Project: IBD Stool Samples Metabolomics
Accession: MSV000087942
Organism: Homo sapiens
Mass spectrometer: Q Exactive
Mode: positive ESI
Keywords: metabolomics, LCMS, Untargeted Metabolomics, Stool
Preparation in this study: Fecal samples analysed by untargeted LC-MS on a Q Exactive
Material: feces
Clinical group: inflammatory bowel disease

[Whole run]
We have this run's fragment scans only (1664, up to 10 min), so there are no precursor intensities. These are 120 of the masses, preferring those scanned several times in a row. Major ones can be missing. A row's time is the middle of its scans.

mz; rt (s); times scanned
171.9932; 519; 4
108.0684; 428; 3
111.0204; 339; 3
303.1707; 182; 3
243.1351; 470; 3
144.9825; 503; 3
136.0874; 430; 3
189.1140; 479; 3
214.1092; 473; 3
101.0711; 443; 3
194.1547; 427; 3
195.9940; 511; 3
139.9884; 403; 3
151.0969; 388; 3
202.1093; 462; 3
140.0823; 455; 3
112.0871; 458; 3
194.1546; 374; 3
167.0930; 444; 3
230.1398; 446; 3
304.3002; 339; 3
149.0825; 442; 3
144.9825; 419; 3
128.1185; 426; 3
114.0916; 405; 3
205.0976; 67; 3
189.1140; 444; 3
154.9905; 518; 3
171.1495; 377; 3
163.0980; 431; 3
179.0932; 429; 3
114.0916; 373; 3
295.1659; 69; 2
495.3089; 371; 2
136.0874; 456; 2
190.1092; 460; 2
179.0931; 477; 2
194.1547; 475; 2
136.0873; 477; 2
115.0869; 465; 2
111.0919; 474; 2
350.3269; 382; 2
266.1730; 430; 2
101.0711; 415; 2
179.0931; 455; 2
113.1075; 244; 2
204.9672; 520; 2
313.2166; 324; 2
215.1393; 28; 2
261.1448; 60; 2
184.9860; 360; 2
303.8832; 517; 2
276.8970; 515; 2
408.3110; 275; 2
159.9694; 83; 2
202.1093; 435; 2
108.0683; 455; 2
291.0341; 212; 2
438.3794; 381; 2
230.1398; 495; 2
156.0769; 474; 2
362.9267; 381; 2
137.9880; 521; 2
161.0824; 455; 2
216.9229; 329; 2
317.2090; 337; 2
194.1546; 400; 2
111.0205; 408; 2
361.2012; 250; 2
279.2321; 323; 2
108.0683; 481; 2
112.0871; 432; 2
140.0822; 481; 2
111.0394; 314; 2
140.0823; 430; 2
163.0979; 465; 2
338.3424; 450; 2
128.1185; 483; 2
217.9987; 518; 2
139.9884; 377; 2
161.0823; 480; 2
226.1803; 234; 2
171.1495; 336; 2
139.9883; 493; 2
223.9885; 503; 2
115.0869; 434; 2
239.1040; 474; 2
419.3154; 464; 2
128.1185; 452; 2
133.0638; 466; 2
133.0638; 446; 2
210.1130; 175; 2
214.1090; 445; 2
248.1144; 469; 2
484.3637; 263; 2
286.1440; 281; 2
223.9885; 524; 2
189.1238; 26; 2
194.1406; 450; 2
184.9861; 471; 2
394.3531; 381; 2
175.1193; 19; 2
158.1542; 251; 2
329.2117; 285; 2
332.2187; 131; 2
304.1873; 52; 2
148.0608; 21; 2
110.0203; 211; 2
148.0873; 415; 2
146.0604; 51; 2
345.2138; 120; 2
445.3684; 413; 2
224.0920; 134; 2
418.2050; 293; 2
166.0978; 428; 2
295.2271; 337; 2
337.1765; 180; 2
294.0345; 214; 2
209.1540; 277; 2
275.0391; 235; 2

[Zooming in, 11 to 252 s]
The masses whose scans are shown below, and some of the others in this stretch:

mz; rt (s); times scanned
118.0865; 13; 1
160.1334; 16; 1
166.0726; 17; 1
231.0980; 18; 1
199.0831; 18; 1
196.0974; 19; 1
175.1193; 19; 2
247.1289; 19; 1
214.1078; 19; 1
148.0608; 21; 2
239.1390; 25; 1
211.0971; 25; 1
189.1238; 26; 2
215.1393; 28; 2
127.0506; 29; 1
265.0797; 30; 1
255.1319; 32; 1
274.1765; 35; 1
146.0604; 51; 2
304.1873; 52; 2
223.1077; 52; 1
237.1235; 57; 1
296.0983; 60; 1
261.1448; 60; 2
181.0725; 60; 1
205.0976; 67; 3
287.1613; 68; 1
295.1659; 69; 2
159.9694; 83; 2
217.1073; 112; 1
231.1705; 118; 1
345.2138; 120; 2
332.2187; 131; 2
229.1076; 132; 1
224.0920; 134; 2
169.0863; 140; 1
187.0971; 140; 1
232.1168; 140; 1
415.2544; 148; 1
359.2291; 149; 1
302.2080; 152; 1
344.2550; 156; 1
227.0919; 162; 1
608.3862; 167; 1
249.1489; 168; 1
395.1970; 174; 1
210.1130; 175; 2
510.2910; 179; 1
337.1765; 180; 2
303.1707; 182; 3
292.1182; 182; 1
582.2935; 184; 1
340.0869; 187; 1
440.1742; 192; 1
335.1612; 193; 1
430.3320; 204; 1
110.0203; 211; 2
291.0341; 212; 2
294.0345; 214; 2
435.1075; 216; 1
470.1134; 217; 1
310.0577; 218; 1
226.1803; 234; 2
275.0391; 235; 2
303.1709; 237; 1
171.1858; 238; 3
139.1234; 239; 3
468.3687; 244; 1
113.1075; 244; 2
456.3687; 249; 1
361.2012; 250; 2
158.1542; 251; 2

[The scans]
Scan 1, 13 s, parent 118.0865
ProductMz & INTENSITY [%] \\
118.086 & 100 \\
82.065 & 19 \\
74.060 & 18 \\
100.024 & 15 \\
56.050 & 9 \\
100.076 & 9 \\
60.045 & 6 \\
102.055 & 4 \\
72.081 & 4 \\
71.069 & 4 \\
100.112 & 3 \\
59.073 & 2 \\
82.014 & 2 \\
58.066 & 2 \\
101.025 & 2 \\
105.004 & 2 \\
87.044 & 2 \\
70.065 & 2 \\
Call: The ion is C5H12NO2+. (p = 1.00).
Fragment ions:
- 56.050 C3H6N+ (loss of C2H6O2)
- 58.066 C3H8N+ (loss of C2H4O2)
- 60.045 C2H6NO+ (loss of C3H6O)
- 70.065 C4H8N+ (loss of CH4O2)
- 72.081 C4H10N+ (loss of CH2O2)
- 74.060 C3H8NO+ (loss of C2H4O)
- 82.065 C5H8N+ (loss of 2 H2O)
- 87.044 C4H7O2+ (loss of CH5N)
- 100.076 C5H10NO+ (loss of H2O)
- 102.055 C4H8NO2+ (loss of CH4)
- 118.086 C5H12NO2+ (precursor)

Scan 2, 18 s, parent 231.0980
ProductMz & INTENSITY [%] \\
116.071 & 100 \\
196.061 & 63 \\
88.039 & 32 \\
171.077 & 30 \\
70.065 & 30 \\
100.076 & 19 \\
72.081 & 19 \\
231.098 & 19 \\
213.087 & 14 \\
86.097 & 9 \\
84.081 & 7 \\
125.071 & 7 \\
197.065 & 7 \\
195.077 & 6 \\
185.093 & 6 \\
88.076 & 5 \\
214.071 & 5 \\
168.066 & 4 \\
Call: Tentatively Aspartyl-proline, NC(CC(=O)O)C(=O)N1CCCC1C(=O)O or a related isomer (C9H14N2O5, [M+H]+). (p = 0.67). Class: Carboxylic acids and derivatives.
Fragment ions:
- 70.065 C4H8N+
- 72.081 C4H10N+
- 84.081 C5H10N+
- 86.097 C5H12N+
- 88.039 C3H6NO2+
- 88.076 C4H10NO+
- 100.076 C5H10NO+
- 116.071 C5H10NO2+
- 125.071 C6H9N2O+
- 168.066 C8H10NO3+ (loss of CH5NO2)
- 171.077 C7H11N2O3+ (loss of C2H4O2)
- 185.093 C8H13N2O3+ (loss of CH2O2)
- 195.077 C9H11N2O3+ (loss of 2 H2O)
- 196.061 C9H10NO4+ (loss of H2O + NH3)
- 213.087 C9H13N2O4+ (loss of H2O)
- 214.071 C9H12NO5+ (loss of NH3)
- 231.098 C9H15N2O5+ (precursor)

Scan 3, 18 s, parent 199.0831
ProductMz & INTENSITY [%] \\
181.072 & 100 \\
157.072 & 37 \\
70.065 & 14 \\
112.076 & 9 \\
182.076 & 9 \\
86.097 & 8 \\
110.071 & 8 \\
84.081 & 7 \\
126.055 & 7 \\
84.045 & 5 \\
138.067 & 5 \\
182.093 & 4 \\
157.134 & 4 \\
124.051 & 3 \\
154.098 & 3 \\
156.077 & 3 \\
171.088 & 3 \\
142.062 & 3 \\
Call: C7H11N4O3+; most likely C7H10N4O3 as [M+H]+. No structure assigned. (p = 0.96).
Fragment ions:
- 70.065 C4H8N+
- 84.045 C4H6NO+
- 84.081 C5H10N+
- 110.071 C5H8N3+ (loss of C2H3NO3)
- 112.076 C6H10NO+ (loss of CHN3O2)
- 126.055 C6H8NO2+ (loss of CH3N3O)
- 138.067 C6H8N3O+ (loss of CH3NO2)
- 157.072 C5H9N4O2+ (loss of C2H2O)
- 181.072 C7H9N4O2+ (loss of H2O)

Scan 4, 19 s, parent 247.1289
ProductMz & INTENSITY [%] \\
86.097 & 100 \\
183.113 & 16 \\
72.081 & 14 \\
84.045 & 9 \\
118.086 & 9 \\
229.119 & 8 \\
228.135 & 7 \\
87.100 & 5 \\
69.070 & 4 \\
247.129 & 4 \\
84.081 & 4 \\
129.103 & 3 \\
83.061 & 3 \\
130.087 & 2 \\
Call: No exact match. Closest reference: gamma-Glutamyl-2-aminobutyric acid, CCC(NC(=O)CCC(N)C(=O)O)C(=O)O ([M+H]+ 233.1132), shifted by +14.0157 (+CH2). Ion C10H19N2O5+, neutral C10H18N2O5. The scaffold is a hypothesis.
Fragment ions:
- 69.070 C5H9+
- 72.081 C4H10N+
- 84.045 C4H6NO+
- 84.081 C5H10N+
- 86.097 C5H12N+
- 118.086 C5H12NO2+
- 130.087 C6H12NO2+
- 247.129 C10H19N2O5+ (precursor)

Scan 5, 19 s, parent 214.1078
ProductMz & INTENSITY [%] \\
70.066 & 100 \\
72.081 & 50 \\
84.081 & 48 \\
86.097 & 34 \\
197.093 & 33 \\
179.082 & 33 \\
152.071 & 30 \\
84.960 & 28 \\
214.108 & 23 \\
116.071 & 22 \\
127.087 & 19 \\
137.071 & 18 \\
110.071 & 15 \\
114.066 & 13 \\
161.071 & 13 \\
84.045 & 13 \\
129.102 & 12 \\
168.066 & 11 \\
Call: C10H16NO4+; most likely C10H15NO4 as [M+H]+. No structure assigned. (p = 0.90).
Fragment ions:
- 70.066 C4H8N+
- 72.081 C4H10N+
- 84.045 C4H6NO+
- 84.081 C5H10N+
- 86.097 C5H12N+
- 116.071 C5H10NO2+ (loss of C5H6O2)
- 152.071 C8H10NO2+ (loss of C2H6O2)
- 168.066 C8H10NO3+ (loss of C2H6O)
- 214.108 C10H16NO4+ (precursor)

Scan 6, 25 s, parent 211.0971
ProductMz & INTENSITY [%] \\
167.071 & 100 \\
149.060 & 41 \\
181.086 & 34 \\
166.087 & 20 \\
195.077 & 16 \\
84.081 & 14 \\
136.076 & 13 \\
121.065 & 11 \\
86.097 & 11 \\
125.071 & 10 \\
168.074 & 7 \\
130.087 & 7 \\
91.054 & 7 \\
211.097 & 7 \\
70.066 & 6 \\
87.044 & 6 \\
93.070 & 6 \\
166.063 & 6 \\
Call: Mass differences fit CH2O to 181.086. Low-mass fragments fit 136.076 C8H10NO+, 130.087 C6H12NO2+, 121.065 C8H9O+, 93.070 C7H9+, 91.054 C7H7+, 87.044 C4H7O2+, 70.066 C4H8N+.

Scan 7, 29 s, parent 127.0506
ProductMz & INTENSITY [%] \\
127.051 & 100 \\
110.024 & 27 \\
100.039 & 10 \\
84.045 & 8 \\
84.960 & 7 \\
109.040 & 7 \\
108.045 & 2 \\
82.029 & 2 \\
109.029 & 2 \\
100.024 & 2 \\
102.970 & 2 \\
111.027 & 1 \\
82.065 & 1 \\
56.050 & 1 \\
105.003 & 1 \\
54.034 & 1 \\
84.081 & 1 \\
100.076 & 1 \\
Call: Level 3: C5H6N2O2 | [M+H]+ | Thymine or isomer | Cc1c[nH]c(=O)[nH]c1=O.
Fragment ions:
- 54.034 C3H4N+ (loss of C2H3NO2)
- 56.050 C3H6N+ (loss of C2HNO2)
- 82.029 C4H4NO+ (loss of CH3NO)
- 84.045 C4H6NO+ (loss of HNCO)
- 109.040 C5H5N2O+ (loss of H2O)
- 110.024 C5H4NO2+ (loss of NH3)
- 127.051 C5H7N2O2+ (precursor)

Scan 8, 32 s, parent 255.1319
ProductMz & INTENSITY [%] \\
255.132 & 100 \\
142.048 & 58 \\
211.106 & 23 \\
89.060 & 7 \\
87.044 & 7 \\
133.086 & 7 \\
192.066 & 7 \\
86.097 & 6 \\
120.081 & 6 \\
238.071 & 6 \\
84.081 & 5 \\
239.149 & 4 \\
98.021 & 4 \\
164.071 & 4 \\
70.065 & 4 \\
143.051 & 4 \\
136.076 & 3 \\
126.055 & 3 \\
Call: C10H20N2NaO4+; most likely C10H20N2O4 as [M+Na]+. No structure assigned. (p = 0.95).
Fragment ions:
- 70.065 C4H8N+
- 84.081 C5H10N+
- 86.097 C5H12N+
- 87.044 C4H7O2+
- 89.060 C4H9O2+
- 98.021 C2H5NNaO2+
- 120.081 C8H10N+
- 126.055 C6H8NO2+
- 133.086 C6H13O3+
- 136.076 C8H10NO+
- 142.048 C4H9NNaO3+
- 164.071 C9H10NO2+
- 211.106 C8H16N2NaO3+ (loss of C2H4O)
- 255.132 C10H20N2NaO4+ (precursor)

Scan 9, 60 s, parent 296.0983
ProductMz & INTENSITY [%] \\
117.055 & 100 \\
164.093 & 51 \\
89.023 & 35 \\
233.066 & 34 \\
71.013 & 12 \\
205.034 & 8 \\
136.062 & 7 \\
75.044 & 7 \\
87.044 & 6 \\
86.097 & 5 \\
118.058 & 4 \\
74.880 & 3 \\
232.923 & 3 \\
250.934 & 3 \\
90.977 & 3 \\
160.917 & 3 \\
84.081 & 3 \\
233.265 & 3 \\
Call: Tentative composition C10H18NO9+. (p = 0.51).
Fragment ions:
- 71.013 C3H3O2+
- 75.044 C3H7O2+
- 86.097 C5H12N+
- 87.044 C4H7O2+
- 89.023 C3H5O3+
- 117.055 C5H9O3+
- 205.034 C7H9O7+ (loss of C3H9NO2)
- 233.066 C9H13O7+ (loss of CH5NO2)

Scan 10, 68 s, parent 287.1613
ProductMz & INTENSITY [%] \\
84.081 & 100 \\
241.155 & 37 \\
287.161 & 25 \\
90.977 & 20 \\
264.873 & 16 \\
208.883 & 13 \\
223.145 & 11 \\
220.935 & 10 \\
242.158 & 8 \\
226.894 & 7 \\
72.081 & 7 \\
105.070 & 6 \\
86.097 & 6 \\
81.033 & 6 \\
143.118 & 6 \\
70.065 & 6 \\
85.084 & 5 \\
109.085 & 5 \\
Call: Tentative composition C13H23N2O5+. (p = 0.83).
Fragment ions:
- 70.065 C4H8N+
- 72.081 C4H10N+
- 81.033 C5H5O+
- 84.081 C5H10N+
- 86.097 C5H12N+
- 105.070 C8H9+
- 143.118 C7H15N2O+
- 223.145 C12H19N2O2+ (loss of CH2O2 + H2O)
- 241.155 C12H21N2O3+ (loss of CH2O2)
- 287.161 C13H23N2O5+ (precursor)

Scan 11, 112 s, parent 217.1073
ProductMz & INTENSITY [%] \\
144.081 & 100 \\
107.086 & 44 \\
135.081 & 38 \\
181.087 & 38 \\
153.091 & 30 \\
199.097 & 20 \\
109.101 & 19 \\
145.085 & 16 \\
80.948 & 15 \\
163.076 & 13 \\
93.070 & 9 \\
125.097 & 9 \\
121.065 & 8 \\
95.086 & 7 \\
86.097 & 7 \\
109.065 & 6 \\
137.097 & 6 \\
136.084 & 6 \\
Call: C10H17O5+; most likely C10H16O5 as [M+H]+. No structure assigned. (p = 0.94).
Fragment ions:
- 93.070 C7H9+
- 95.086 C7H11+
- 107.086 C8H11+
- 109.065 C7H9O+
- 109.101 C8H13+
- 121.065 C8H9O+
- 125.097 C8H13O+ (loss of C2H4O4)
- 135.081 C9H11O+
- 137.097 C9H13O+ (loss of CH4O4)
- 153.091 C9H13O2+ (loss of CH2O2 + H2O)
- 163.076 C10H11O2+ (loss of 3 H2O)
- 181.087 C10H13O3+ (loss of 2 H2O)
- 199.097 C10H15O4+ (loss of H2O)

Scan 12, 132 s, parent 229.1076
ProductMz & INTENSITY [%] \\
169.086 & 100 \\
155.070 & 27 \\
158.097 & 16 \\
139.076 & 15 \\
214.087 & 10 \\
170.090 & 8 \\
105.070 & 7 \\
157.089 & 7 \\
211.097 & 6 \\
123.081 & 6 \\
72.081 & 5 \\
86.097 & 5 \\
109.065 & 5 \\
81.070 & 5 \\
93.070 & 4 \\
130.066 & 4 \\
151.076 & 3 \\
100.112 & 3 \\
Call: C11H17O5+; most likely C11H16O5 as [M+H]+. No structure assigned. (p = 0.93).
Fragment ions:
- 81.070 C6H9+
- 105.070 C8H9+
- 109.065 C7H9O+
- 123.081 C8H11O+
- 139.076 C8H11O2+ (loss of C3H6O3)
- 155.070 C8H11O3+ (loss of C3H6O2)
- 169.086 C9H13O3+ (loss of C2H4O2)
- 211.097 C11H15O4+ (loss of H2O)

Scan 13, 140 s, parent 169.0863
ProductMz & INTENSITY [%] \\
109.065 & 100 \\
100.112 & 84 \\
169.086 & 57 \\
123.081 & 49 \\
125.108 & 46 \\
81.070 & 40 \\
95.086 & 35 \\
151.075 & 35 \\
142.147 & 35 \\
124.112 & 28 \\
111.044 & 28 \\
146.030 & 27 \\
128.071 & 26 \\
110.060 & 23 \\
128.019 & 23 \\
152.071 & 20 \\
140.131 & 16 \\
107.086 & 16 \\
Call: C9H13O3+; most likely C9H12O3 as [M+H]+. No structure assigned.

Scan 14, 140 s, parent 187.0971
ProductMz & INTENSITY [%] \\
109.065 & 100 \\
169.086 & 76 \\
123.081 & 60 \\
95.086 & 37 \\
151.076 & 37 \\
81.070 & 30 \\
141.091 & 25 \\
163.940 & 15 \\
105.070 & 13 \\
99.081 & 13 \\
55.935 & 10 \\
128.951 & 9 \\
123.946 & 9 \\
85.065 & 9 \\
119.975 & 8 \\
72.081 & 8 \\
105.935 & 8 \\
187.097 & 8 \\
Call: C9H15O4+; most likely C9H14O4 as [M+H]+. No structure assigned. (p = 0.94).
Ranked candidates for C9H14O4 [M+H]+:
- 0.10 1,1-Cyclopentanediacetic acid, O=C(O)CC1(CC(=O)O)CCCC1
- 0.90 none of these
Fragment ions:
- 81.070 C6H9+
- 85.065 C5H9O+
- 95.086 C7H11+ (loss of C2H4O4)
- 99.081 C6H11O+ (loss of C3H4O3)
- 105.070 C8H9+
- 109.065 C7H9O+ (loss of C2H6O3)
- 123.081 C8H11O+ (loss of CH2O2 + H2O)
- 141.091 C8H13O2+ (loss of CH2O2)
- 151.076 C9H11O2+ (loss of 2 H2O)
- 169.086 C9H13O3+ (loss of H2O)
- 187.097 C9H15O4+ (precursor)

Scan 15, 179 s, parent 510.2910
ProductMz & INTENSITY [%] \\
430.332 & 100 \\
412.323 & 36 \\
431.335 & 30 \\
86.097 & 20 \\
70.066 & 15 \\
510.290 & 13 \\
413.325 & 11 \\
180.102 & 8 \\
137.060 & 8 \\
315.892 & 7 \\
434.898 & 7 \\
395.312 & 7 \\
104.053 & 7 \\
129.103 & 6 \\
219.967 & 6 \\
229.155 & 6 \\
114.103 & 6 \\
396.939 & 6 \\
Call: Low-mass fragments fit 137.060 C8H9O2+, 129.103 C6H13N2O+, 114.103 C5H12N3+, 86.097 C5H12N+, 70.066 C4H8N+. Commonly read as 86.097 (leucine or isoleucine immonium), though other structures fit.

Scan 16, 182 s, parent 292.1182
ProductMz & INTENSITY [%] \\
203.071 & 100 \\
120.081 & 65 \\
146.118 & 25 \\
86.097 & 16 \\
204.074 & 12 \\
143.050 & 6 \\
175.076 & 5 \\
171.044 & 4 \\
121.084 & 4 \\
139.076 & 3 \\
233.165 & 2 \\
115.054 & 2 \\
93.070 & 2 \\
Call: Tentative composition C15H18NO5+. (p = 0.66).
Ranked candidates for C15H17NO5 [M+H]+:
- 0.14 COc1cc(C=CC=CC(=O)NC(C)C(=O)O)ccc1O (in silico)
- 0.86 none of these
Fragment ions:
- 86.097 C5H12N+
- 120.081 C8H10N+
- 143.050 C10H7O+
- 175.076 C11H11O2+
- 203.071 C12H11O3+ (loss of C3H7NO2)

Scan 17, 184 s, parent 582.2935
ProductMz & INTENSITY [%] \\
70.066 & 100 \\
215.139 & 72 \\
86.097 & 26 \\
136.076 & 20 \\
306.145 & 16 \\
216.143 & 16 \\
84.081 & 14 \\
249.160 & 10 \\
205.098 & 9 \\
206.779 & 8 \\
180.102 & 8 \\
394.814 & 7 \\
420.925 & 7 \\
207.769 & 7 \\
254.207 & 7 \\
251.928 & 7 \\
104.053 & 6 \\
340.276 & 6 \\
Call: Tentative composition C30H40N5O7+. (p = 0.58).
Ranked candidates for C30H39N5O7 [M+H]+:
- 0.39 CC(C)C(NC(=O)C1CCCN1C(=O)CNC(=O)C(Cc1ccc(O)cc1)NC(=O)C(N)Cc1ccccc1)C(=O)O
- 0.61 none of these
Fragment ions:
- 70.066 C4H8N+
- 84.081 C5H10N+
- 86.097 C5H12N+
- 136.076 C8H10NO+
- 180.102 C10H14NO2+
- 205.098 C11H13N2O2+
- 215.139 C10H19N2O3+
- 249.160 C14H21N2O2+
- 306.145 C15H20N3O4+

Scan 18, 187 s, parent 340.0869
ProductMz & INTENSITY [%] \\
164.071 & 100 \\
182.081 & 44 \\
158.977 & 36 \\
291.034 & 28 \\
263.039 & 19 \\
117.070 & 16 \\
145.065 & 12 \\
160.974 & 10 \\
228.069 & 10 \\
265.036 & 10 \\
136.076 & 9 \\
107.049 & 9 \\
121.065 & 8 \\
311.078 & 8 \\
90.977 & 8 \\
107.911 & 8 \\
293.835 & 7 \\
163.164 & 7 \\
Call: Low-mass fragments fit 136.076 C8H10NO+, 121.065 C8H9O+, 117.070 C9H9+, 107.049 C7H7O+.

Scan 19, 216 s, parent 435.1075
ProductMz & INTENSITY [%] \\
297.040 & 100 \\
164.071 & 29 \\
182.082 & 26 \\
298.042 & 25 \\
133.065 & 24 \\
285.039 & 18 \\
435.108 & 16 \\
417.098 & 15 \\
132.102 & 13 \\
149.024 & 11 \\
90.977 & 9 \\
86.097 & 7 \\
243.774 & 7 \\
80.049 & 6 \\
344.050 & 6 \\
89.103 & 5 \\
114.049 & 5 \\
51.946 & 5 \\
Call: Mass differences fit H2O to 417.098. Low-mass fragments fit 132.102 C6H14NO2+, 86.097 C5H12N+. Tentative formulas, best first: C16H23N2O10S+, score 0.30.

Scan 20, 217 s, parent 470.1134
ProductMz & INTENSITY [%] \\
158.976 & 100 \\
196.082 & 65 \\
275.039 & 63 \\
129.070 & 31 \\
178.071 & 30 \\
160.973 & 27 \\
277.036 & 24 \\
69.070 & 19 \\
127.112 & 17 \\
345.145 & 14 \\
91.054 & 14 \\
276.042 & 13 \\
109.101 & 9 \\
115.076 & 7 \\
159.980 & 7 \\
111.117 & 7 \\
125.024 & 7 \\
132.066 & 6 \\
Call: Low-mass fragments fit 132.066 C5H10NO3+, 129.070 C10H9+, 127.112 C8H15O+, 125.024 C6H5O3+, 115.076 C6H11O2+, 111.117 C8H15+, 109.101 C8H13+, 91.054 C7H7+, 69.070 C5H9+.

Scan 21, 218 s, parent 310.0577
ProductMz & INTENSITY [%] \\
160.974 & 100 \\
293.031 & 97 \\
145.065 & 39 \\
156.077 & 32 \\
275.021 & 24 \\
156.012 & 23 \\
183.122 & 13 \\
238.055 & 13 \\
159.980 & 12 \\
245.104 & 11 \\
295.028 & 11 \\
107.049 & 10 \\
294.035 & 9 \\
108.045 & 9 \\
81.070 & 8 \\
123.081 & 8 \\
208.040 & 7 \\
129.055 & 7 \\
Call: Mass differences fit NH3 to 293.031, H2O + NH3 to 275.021. Low-mass fragments fit 156.077 C6H10N3O2+, 129.055 C6H9O3+, 123.081 C8H11O+, 108.045 C6H6NO+, 107.049 C7H7O+, 81.070 C6H9+. Tentative formulas, best first: C10H13FNO9+, score 0.10.

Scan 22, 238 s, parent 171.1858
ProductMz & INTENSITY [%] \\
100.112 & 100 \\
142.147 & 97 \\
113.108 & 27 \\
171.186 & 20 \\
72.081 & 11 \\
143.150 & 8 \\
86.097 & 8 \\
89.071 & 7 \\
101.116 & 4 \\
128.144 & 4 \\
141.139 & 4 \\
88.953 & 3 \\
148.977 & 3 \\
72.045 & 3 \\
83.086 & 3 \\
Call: C10H23N2+; most likely C10H22N2 as [M+H]+. No structure assigned. (p = 0.89).
Ranked candidates for C10H22N2 [M+H]+:
- 0.17 N,N,N',N'-tetraethylethene-1,2-diamine, CCN(C=CN(CC)CC)CC
- 0.83 none of these
Fragment ions:
- 72.081 C4H10N+ (loss of C6H13N)
- 86.097 C5H12N+ (loss of C5H11N)
- 100.112 C6H14N+ (loss of C4H9N)
- 113.108 C6H13N2+ (loss of C4H10)
- 128.144 C8H18N+ (loss of C2H5N)
- 171.186 C10H23N2+ (precursor)

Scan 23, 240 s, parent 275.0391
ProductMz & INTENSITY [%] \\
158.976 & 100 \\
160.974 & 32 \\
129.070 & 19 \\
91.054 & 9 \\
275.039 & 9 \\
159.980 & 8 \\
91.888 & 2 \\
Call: Tentative composition C16H13Cl2+. (p = 0.80).
Fragment ions:
- 91.054 C7H7+
- 129.070 C10H9+
- 158.976 C7H5Cl2+
- 275.039 C16H13Cl2+ (precursor)

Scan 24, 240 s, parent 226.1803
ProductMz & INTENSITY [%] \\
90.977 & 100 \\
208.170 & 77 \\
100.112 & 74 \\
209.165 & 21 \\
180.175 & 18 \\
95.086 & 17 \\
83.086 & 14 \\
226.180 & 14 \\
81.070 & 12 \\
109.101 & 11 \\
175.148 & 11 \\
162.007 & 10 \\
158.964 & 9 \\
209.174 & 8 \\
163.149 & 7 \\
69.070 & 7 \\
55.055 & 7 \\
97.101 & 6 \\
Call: The ion is C13H24NO2+. (p = 0.96).
Fragment ions:
- 55.055 C4H7+
- 69.070 C5H9+
- 81.070 C6H9+
- 83.086 C6H11+
- 95.086 C7H11+
- 97.101 C7H13+
- 100.112 C6H14N+
- 109.101 C8H13+
- 163.149 C12H19+ (loss of CH5NO2)
- 180.175 C12H22N+ (loss of CH2O2)
- 208.170 C13H22NO+ (loss of H2O)
- 226.180 C13H24NO2+ (precursor)

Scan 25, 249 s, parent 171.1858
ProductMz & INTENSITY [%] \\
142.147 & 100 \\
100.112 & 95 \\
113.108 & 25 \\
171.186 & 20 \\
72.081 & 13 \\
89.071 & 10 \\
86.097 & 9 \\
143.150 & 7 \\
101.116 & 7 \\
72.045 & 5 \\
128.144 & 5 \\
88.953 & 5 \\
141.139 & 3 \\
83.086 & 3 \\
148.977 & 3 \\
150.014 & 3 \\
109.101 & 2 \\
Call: C10H23N2+; most likely C10H22N2 as [M+H]+. No structure assigned. (p = 0.89).
Ranked candidates for C10H22N2 [M+H]+:
- 0.17 N,N,N',N'-tetraethylethene-1,2-diamine, CCN(C=CN(CC)CC)CC
- 0.83 none of these
Fragment ions:
- 72.081 C4H10N+ (loss of C6H13N)
- 86.097 C5H12N+ (loss of C5H11N)
- 100.112 C6H14N+ (loss of C4H9N)
- 113.108 C6H13N2+ (loss of C4H10)
- 128.144 C8H18N+ (loss of C2H5N)
- 171.186 C10H23N2+ (precursor)

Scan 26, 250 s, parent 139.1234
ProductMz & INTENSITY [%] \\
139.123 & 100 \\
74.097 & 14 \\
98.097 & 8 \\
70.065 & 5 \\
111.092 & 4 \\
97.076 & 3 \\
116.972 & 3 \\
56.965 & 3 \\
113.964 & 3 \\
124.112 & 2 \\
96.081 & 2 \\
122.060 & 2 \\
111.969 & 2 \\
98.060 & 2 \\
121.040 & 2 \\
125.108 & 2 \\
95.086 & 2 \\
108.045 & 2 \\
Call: Tentative composition C8H15N2+. This spectrum alone may not be enough to confirm it. (p = 0.73).
Fragment ions:
- 70.065 C4H8N+ (loss of C4H7N)
- 74.097 C4H12N+ (loss of C4H3N)
- 95.086 C7H11+ (loss of CH4N2)
- 96.081 C6H10N+ (loss of C2H5N)
- 97.076 C5H9N2+ (loss of C3H6)
- 98.097 C6H12N+ (loss of C2H3N)
- 111.092 C6H11N2+ (loss of C2H4)
- 125.108 C7H13N2+ (loss of CH2)
- 139.123 C8H15N2+ (precursor)

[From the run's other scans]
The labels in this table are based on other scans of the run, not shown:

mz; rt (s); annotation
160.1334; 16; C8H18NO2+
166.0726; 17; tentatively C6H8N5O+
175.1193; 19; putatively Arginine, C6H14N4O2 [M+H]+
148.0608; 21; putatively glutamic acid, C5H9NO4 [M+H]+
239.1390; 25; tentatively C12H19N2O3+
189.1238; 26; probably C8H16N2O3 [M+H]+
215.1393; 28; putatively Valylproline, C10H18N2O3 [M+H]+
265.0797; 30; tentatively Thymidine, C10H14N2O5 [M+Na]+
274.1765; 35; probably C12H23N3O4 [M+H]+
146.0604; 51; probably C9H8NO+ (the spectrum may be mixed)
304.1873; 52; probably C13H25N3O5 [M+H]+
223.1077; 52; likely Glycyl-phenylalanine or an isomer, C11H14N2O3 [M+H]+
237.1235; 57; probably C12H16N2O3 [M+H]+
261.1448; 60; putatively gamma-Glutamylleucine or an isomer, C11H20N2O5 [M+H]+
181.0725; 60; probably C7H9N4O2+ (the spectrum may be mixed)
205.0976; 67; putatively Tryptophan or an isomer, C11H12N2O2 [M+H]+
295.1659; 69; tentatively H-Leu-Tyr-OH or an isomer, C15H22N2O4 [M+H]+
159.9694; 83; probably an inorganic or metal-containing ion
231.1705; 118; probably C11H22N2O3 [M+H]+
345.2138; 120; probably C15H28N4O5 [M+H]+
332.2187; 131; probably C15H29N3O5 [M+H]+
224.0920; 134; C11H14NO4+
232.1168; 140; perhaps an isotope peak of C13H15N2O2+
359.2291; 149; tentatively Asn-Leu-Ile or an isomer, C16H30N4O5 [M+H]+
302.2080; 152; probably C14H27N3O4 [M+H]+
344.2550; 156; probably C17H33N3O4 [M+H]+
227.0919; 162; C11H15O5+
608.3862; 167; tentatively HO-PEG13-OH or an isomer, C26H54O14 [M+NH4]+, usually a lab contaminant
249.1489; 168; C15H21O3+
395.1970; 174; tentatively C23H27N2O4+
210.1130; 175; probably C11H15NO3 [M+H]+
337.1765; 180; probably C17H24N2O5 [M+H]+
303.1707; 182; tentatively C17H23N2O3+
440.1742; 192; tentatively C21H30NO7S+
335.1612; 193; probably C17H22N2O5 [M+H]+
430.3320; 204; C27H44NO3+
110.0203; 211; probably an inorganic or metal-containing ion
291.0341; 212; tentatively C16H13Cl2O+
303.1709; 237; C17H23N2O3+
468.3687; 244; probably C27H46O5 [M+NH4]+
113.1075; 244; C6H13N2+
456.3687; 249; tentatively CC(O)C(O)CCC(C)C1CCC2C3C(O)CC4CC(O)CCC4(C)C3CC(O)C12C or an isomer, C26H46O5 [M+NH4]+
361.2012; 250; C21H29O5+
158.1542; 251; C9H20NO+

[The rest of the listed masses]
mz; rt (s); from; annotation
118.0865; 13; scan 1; C5H12NO2+
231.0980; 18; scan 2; tentatively Aspartyl-proline or an isomer, C9H14N2O5 [M+H]+
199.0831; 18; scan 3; probably C7H10N4O3 [M+H]+
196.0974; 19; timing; probably [M+H-H2O]+ of the molecule that gives 214.1078 (C10H15NO4)
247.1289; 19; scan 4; probably C10H18N2O5 [M+H]+
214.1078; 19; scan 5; probably C10H15NO4 [M+H]+
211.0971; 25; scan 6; not assigned
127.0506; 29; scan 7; tentatively Thymine or an isomer, C5H6N2O2 [M+H]+
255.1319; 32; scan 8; probably C10H20N2O4 [M+Na]+
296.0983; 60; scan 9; tentatively C10H18NO9+
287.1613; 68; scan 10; tentatively C13H23N2O5+
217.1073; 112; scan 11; probably C10H16O5 [M+H]+
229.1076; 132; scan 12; probably C11H16O5 [M+H]+
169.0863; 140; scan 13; probably C9H12O3 [M+H]+
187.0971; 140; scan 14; probably C9H14O4 [M+H]+
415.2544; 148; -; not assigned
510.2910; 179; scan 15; not assigned
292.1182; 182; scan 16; tentatively C15H18NO5+
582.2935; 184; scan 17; tentatively C30H40N5O7+
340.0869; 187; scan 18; not assigned
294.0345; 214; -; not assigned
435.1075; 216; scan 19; not assigned
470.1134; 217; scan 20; not assigned
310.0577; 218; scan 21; not assigned
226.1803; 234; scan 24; C13H24NO2+
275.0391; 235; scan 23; tentatively C16H13Cl2+
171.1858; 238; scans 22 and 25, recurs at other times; probably C10H22N2 [M+H]+ (perhaps background, or a peak's tail)
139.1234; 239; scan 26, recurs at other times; tentatively C8H15N2+ (perhaps background, or a peak's tail)

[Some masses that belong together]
- At 19 s, 2 masses probably come from one molecule, C10H15NO4: 214.1078 [M+H]+ and 196.0974 [M+H-H2O]+.